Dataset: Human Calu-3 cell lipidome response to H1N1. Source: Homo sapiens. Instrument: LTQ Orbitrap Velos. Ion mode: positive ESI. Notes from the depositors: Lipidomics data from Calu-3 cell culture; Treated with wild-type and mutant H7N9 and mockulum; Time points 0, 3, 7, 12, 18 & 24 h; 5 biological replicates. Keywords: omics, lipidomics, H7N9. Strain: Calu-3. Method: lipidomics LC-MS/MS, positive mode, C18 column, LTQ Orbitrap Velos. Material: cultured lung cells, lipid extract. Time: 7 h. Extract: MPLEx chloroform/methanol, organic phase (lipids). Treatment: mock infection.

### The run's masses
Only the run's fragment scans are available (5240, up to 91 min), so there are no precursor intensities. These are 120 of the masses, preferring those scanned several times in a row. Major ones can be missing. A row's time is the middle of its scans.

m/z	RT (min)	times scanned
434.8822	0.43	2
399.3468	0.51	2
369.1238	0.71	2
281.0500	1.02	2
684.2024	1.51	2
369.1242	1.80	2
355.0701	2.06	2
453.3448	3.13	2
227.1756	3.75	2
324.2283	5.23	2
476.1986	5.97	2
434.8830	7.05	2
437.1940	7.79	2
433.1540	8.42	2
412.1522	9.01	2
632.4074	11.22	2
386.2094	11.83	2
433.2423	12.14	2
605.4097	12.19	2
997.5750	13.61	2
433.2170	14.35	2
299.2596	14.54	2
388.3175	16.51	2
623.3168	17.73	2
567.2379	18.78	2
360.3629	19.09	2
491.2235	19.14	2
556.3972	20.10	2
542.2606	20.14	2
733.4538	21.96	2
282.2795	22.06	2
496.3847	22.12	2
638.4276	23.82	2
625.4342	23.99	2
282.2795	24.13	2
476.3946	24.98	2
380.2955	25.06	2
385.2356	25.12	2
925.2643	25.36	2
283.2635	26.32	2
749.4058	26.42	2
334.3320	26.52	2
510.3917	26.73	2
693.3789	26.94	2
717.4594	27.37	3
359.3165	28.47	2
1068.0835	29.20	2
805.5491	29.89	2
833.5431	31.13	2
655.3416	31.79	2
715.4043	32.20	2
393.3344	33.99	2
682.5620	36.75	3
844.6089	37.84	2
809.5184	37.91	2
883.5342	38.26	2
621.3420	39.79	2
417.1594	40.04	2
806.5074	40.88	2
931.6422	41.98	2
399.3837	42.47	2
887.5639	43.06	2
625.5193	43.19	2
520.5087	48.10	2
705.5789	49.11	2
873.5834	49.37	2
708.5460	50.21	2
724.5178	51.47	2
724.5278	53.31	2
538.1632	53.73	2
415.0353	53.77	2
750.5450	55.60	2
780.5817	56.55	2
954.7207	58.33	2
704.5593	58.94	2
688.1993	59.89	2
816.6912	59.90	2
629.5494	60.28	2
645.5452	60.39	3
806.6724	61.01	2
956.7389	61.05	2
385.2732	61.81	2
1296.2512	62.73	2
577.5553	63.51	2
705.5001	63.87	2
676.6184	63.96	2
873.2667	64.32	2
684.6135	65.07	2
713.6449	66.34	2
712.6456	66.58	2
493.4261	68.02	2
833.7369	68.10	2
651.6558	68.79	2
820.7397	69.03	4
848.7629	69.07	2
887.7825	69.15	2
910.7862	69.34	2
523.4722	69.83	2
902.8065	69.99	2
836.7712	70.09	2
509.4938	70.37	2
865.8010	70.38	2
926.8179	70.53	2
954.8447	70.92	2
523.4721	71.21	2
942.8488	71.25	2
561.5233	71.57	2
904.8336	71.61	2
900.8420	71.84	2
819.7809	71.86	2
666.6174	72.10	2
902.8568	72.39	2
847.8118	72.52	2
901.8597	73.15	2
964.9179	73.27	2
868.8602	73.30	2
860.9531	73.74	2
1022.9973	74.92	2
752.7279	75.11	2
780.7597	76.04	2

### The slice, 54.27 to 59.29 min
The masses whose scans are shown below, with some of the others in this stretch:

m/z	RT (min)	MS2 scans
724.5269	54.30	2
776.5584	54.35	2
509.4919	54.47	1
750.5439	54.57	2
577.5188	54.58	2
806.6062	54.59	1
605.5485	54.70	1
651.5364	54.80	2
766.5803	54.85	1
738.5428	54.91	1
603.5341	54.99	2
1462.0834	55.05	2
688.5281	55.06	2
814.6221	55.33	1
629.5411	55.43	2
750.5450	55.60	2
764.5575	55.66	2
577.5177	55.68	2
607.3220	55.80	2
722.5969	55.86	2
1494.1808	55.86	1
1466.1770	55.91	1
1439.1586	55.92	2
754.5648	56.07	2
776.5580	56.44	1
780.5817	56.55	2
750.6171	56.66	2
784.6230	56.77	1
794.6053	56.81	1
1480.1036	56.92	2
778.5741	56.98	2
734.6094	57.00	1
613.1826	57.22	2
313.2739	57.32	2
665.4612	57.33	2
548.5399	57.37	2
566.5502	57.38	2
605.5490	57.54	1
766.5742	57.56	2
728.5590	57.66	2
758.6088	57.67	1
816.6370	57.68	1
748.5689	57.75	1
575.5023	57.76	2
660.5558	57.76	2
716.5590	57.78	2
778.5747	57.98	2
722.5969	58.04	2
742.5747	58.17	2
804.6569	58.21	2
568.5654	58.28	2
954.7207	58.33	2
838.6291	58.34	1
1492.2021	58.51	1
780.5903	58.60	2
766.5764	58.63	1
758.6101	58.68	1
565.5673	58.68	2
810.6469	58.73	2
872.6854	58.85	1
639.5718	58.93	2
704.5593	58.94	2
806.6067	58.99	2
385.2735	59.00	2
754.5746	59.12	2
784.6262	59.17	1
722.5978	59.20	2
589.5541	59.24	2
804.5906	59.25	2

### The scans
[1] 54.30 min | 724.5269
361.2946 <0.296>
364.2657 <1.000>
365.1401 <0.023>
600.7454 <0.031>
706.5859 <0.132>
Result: Composition C41H75NO7P+; not identified further. A better scan would help confirm this.

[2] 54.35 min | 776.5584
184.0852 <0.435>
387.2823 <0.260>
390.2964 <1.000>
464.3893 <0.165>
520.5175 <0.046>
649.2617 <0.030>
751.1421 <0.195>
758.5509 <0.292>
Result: Best ion formula, uncertain: C45H79NO7P+.

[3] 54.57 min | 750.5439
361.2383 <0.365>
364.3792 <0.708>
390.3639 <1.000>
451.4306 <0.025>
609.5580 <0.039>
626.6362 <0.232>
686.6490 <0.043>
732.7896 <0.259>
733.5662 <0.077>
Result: Composition C43H77NO7P+; not identified further. A better scan would help confirm this.

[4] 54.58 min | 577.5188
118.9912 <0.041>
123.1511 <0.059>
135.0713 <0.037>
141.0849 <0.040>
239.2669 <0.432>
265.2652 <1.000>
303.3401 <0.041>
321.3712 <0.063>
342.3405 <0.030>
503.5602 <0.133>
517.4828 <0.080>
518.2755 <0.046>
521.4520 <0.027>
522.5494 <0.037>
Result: Composition C37H69O4+; not identified further. A better scan would help confirm this.

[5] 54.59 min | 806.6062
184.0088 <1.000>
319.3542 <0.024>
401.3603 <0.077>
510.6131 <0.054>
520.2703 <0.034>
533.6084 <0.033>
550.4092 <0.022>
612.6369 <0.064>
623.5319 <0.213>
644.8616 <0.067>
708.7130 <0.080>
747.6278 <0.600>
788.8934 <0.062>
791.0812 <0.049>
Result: Best ion formula, uncertain: C47H85NO7P+.

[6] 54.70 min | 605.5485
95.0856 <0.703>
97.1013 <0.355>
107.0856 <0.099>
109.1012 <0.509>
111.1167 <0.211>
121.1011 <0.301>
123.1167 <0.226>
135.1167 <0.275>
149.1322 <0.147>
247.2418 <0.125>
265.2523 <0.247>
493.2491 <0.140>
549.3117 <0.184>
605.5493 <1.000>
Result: Likely formula C39H74O5 ([M+H-H2O]+, ion C39H73O4+).
Peaks: 95.0856 C7H11+; 97.1013 C7H13+; 107.0856 C8H11+; 109.1012 C8H13+; 111.1167 C8H15+; 121.1011 C9H13+; 123.1167 C9H15+; 135.1167 C10H15+; 149.1322 C11H17+; 247.2418 C18H31+; 265.2523 C18H33O+; 605.5493 C39H73O4+ (precursor)

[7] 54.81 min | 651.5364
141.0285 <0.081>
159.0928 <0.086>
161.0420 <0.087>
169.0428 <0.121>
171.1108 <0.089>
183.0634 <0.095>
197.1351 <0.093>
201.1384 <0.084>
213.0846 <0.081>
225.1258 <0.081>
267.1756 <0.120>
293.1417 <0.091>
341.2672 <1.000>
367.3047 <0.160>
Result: Composition C43H71O4+; not identified further. A better scan would help confirm this.

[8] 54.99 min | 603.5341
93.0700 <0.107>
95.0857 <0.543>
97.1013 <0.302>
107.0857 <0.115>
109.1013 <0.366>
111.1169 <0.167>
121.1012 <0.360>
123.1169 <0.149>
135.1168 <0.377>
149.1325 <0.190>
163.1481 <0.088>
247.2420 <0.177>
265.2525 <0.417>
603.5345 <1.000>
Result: Composition C39H71O4+; not identified further. Likely class: Glycerolipids.
Peaks: 93.0700 C7H9+; 95.0857 C7H11+; 97.1013 C7H13+; 107.0857 C8H11+; 109.1013 C8H13+; 111.1169 C8H15+; 121.1012 C9H13+; 123.1169 C9H15+; 135.1168 C10H15+; 149.1325 C11H17+; 163.1481 C12H19+; 247.2420 C18H31+; 265.2525 C18H33O+; 603.5345 C39H71O4+ (precursor)

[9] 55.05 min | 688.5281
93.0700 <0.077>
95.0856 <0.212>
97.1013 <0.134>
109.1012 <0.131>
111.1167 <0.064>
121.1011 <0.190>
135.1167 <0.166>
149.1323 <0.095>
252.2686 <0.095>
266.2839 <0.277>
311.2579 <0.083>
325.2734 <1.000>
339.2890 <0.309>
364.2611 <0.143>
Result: Likely formula C38H74NO7P ([M+H]+, ion C38H75NO7P+).
Peaks: 93.0700 C7H9+; 95.0856 C7H11+; 97.1013 C7H13+; 109.1012 C8H13+; 111.1167 C8H15+; 121.1011 C9H13+; 135.1167 C10H15+; 149.1323 C11H17+; 252.2686 C17H34N+; 266.2839 C18H36N+; 311.2579 C19H35O3+; 325.2734 C20H37O3+; 339.2890 C21H39O3+; 364.2611 C18H39NO4P+

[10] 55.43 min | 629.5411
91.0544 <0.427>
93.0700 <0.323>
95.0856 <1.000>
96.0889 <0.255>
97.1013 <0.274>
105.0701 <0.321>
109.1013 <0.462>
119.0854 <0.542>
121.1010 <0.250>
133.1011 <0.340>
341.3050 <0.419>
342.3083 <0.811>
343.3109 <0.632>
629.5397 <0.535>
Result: By mass alone: 133.1011 C10H13+, 121.1010 C9H13+, 119.0854 C9H11+, 109.1013 C8H13+, 105.0701 C8H9+, 97.1013 C7H13+, 95.0856 C7H11+, 93.0700 C7H9+, 91.0544 C7H7+.

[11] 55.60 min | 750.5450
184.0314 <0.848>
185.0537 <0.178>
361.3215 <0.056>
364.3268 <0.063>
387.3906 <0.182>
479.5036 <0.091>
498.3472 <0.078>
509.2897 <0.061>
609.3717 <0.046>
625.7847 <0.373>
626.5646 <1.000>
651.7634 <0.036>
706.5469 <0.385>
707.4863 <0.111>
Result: Composition C43H77NO7P+; not identified further. A better scan would help confirm this.

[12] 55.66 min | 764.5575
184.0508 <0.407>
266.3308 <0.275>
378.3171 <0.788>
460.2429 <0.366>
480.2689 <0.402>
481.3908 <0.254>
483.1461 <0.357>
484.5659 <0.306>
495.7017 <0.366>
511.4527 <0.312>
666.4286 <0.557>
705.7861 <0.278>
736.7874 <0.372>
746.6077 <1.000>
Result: Composition C44H79NO7P+; not identified further. A better scan would help confirm this.

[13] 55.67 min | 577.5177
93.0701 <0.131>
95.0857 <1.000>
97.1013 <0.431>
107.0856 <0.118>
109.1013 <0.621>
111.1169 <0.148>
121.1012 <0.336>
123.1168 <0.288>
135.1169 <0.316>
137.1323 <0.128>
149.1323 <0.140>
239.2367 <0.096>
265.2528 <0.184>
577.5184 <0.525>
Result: Composition C37H69O4+; not identified further. Likely class: Glycerolipids.
Peaks: 93.0701 C7H9+; 95.0857 C7H11+; 97.1013 C7H13+; 107.0856 C8H11+; 109.1013 C8H13+; 111.1169 C8H15+; 121.1012 C9H13+; 123.1168 C9H15+; 135.1169 C10H15+; 137.1323 C10H17+; 149.1323 C11H17+; 239.2367 C16H31O+; 265.2528 C18H33O+; 577.5184 C37H69O4+ (precursor)

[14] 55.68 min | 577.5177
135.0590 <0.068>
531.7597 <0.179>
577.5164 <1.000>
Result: Composition C37H69O4+; not identified further. A better scan would help confirm this.

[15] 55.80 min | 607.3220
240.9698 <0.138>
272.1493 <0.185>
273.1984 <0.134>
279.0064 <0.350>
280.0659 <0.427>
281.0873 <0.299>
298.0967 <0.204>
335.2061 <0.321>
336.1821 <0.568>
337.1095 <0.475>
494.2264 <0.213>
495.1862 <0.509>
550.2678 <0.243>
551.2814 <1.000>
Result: Best ion formula, uncertain: C33H51O6P2+. The selected precursor is its M+2 isotope peak.

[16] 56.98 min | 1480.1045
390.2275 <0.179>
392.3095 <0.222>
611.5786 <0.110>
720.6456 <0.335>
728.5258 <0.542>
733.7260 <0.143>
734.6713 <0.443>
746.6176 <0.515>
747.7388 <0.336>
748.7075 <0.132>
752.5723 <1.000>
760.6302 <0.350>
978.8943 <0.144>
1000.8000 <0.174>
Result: Best ion formula, uncertain: C84H157N2O14P2+. Another ion of the same compound would help confirm this. Much of the strong signal is not assigned to this ion.

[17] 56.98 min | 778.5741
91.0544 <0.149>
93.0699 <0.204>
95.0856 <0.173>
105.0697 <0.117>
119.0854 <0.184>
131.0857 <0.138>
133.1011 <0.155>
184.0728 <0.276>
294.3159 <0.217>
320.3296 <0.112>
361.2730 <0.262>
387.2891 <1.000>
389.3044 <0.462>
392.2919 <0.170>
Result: Composition C45H81NO7P+; not identified further.
Peaks: 91.0544 C7H7+; 93.0699 C7H9+; 95.0856 C7H11+; 105.0697 C8H9+; 119.0854 C9H11+; 131.0857 C10H11+; 133.1011 C10H13+; 184.0728 C5H15NO4P+; 294.3159 C20H40N+; 361.2730 C23H37O3+; 387.2891 C25H39O3+; 389.3044 C25H41O3+; 392.2919 C20H43NO4P+

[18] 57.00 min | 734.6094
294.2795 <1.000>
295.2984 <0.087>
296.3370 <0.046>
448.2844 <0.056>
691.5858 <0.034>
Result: Candidate ion formulas, none certain: C48H80NO4+, score 0.45.

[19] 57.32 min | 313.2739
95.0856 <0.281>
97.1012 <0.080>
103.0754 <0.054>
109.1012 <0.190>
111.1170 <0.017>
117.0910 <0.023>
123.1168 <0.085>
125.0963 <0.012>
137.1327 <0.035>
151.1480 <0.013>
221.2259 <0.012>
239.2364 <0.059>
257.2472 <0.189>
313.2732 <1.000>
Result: Composition C19H37O3+; not identified further. Likely class: Glycerolipids.
Peaks: 95.0856 C7H11+; 97.1012 C7H13+; 103.0754 C5H11O2+; 109.1012 C8H13+; 111.1170 C8H15+; 117.0910 C6H13O2+ (loss of C13H24O); 123.1168 C9H15+ (loss of C10H22O3); 125.0963 C8H13O+ (loss of C11H24O2); 137.1327 C10H17+ (loss of C9H20O3); 151.1480 C11H19+ (loss of C8H18O3); 221.2259 C16H29+ (loss of C3H8O3); 239.2364 C16H31O+ (loss of C3H6O2); 257.2472 C16H33O2+ (loss of C3H4O); 313.2732 C19H37O3+ (precursor)

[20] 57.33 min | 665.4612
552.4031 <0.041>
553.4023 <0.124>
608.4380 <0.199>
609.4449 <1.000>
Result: [M+H]+ of C42H63O4P; best candidate, uncertain: Tris(2,4-di-tert-butylphenyl)phosphate, CC(C)(C)c1ccc(OP(=O)(Oc2ccc(C(C)(C)C)cc2C(C)(C)C)Oc2ccc(C(C)(C)C)cc2C(C)(C)C)c(C(C)(C)C)c1. The selected precursor is its M+2 isotope peak.

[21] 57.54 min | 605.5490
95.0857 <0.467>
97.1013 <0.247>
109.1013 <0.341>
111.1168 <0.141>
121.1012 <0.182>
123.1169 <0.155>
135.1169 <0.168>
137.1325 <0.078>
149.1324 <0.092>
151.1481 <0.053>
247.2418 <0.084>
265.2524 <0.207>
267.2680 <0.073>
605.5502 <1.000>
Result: Likely formula C39H74O5 ([M+H-H2O]+, ion C39H73O4+). Likely class: Glycerolipids.
Peaks: 95.0857 C7H11+; 97.1013 C7H13+; 109.1013 C8H13+; 111.1168 C8H15+; 121.1012 C9H13+; 123.1169 C9H15+; 135.1169 C10H15+; 137.1325 C10H17+; 149.1324 C11H17+; 151.1481 C11H19+; 247.2418 C18H31+; 265.2524 C18H33O+; 267.2680 C18H35O+; 605.5502 C39H73O4+ (precursor)

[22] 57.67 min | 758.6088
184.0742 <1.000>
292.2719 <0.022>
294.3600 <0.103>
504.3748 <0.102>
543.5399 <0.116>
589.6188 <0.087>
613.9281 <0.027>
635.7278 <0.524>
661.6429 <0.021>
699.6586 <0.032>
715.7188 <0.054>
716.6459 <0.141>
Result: Formula only (level 4): ion C43H85NO7P+; adduct uncertain.
Peaks: 184.0742 C5H15NO4P+

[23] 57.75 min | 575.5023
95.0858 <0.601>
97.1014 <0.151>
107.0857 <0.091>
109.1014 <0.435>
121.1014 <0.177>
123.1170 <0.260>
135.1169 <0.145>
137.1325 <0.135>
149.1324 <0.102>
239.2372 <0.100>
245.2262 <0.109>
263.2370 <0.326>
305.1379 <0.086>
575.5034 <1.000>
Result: Likely formula C37H68O5 ([M+H-H2O]+, ion C37H67O4+). Likely class: Glycerolipids.
Peaks: 95.0858 C7H11+; 97.1014 C7H13+; 107.0857 C8H11+; 109.1014 C8H13+; 121.1014 C9H13+; 123.1170 C9H15+; 135.1169 C10H15+; 137.1325 C10H17+; 149.1324 C11H17+; 239.2372 C16H31O+; 245.2262 C18H29+; 263.2370 C18H31O+; 575.5034 C37H67O4+ (precursor)

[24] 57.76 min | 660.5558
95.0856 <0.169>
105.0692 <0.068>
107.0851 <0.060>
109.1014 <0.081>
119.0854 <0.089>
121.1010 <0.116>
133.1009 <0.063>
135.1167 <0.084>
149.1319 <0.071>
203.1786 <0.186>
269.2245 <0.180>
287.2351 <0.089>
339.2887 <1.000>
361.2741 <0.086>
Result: Best ion formula, uncertain: C41H74NO5+.
Peaks: 95.0856 C7H11+; 105.0692 C8H9+; 107.0851 C8H11+; 109.1014 C8H13+; 119.0854 C9H11+; 121.1010 C9H13+; 133.1009 C10H13+; 135.1167 C10H15+; 149.1319 C11H17+; 203.1786 C15H23+; 339.2887 C21H39O3+; 361.2741 C23H37O3+

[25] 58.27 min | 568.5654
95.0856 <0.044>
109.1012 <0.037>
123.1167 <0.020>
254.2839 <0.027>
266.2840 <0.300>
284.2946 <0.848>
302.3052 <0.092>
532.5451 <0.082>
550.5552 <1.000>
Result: Lipid Cer 36:0;O2 (C36H73NO3, [M+H]+), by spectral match.
Peaks: 95.0856 C7H11+; 109.1012 C8H13+; 123.1167 C9H15+; 254.2839 C17H36N+; 266.2840 C18H36N+; 284.2946 C18H38NO+; 302.3052 C18H40NO2+; 532.5451 C36H70NO+ (loss of 2 H2O); 550.5552 C36H72NO2+ (loss of H2O)

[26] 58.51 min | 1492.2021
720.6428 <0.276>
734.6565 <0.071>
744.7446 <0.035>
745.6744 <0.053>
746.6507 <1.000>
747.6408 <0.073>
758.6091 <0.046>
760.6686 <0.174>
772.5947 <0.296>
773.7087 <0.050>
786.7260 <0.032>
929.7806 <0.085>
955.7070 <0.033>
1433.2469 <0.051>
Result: Best ion formula, uncertain: C84H169N2O14P2+. Another ion of the same compound would help confirm this. Much of the strong signal is not assigned to this ion.

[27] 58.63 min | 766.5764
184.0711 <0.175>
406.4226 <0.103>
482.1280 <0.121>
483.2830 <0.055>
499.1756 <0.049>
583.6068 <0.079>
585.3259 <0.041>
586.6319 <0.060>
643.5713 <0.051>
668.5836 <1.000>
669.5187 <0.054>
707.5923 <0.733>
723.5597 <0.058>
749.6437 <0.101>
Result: Best ion formula, uncertain: C44H81NO7P+.

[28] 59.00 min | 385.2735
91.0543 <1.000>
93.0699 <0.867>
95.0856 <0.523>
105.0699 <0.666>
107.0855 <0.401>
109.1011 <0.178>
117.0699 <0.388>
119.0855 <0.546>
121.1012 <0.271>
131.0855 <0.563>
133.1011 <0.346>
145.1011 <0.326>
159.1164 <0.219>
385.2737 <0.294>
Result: Composition C25H37O3+; not identified further.
Peaks: 91.0543 C7H7+; 93.0699 C7H9+; 95.0856 C7H11+; 105.0699 C8H9+; 107.0855 C8H11+; 109.1011 C8H13+; 117.0699 C9H9+; 119.0855 C9H11+; 121.1012 C9H13+; 131.0855 C10H11+; 133.1011 C10H13+; 145.1011 C11H13+; 159.1164 C12H15+; 385.2737 C25H37O3+ (precursor)

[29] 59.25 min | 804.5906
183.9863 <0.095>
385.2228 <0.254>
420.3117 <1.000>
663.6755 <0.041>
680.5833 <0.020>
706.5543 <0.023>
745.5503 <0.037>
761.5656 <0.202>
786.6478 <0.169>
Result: Composition C47H83NO7P+; not identified further. Likely class: Glycerophospholipids. A better scan would help confirm this.
Peaks: 420.3117 C25H42NO4+

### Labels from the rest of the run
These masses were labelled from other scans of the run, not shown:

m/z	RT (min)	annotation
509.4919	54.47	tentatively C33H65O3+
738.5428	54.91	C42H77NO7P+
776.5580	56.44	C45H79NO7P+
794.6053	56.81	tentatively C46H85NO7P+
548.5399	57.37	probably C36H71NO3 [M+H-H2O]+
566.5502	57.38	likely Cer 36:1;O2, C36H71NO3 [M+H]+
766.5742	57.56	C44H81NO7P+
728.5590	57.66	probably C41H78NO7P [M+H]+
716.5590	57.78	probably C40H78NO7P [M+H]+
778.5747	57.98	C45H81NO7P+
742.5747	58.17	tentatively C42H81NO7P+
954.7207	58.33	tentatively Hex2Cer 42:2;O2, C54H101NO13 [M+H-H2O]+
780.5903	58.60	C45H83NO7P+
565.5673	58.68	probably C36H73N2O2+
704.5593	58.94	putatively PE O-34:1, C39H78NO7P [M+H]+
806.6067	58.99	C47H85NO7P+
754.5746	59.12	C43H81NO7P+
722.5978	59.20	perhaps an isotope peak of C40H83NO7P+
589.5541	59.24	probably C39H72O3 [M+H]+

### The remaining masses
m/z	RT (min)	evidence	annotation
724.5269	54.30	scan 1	probably C41H75NO7P+
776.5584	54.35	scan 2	tentatively C45H79NO7P+
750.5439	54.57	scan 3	probably C43H77NO7P+
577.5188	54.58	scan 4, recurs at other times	probably C37H69O4+ (perhaps background, or a peak's tail)
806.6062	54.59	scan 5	tentatively C47H85NO7P+
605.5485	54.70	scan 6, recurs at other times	probably C39H74O5 [M+H-H2O]+ (perhaps background, or a peak's tail)
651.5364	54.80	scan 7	probably C43H71O4+
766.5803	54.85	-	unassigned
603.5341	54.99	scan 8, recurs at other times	C39H71O4+ (perhaps background, or a peak's tail)
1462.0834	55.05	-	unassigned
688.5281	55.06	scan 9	probably C38H74NO7P [M+H]+
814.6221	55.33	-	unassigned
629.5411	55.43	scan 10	unassigned
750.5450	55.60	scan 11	probably C43H77NO7P+
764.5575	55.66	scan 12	probably C44H79NO7P+
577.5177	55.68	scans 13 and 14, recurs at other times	C37H69O4+ (perhaps background, or a peak's tail)
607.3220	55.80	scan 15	perhaps an isotope peak of C33H51O6P2+
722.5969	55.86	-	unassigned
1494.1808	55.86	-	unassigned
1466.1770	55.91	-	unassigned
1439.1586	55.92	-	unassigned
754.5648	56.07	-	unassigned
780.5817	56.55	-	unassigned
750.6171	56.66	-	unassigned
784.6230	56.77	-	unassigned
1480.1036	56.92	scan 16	tentatively C84H157N2O14P2+ (the spectrum may be mixed)
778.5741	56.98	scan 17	C45H81NO7P+
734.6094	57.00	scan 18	unassigned
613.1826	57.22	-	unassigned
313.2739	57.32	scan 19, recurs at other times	C19H37O3+ (perhaps background, or a peak's tail)
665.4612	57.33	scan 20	perhaps an isotope peak of C42H64O4P+
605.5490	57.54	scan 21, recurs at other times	probably C39H74O5 [M+H-H2O]+ (perhaps background, or a peak's tail)
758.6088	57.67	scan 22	C43H85NO7P+
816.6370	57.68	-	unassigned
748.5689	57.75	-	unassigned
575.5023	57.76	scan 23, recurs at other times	probably C37H68O5 [M+H-H2O]+ (perhaps background, or a peak's tail)
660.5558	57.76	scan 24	tentatively C41H74NO5+
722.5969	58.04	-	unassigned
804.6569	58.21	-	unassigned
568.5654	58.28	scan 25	putatively Cer 36:0;O2, C36H73NO3 [M+H]+
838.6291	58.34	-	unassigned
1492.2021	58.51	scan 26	tentatively C84H169N2O14P2+ (the spectrum may be mixed)
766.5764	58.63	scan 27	tentatively C44H81NO7P+
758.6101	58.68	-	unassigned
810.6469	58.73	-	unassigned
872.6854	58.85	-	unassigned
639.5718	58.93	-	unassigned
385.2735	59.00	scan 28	C25H37O3+
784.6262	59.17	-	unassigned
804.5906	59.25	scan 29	probably C47H83NO7P+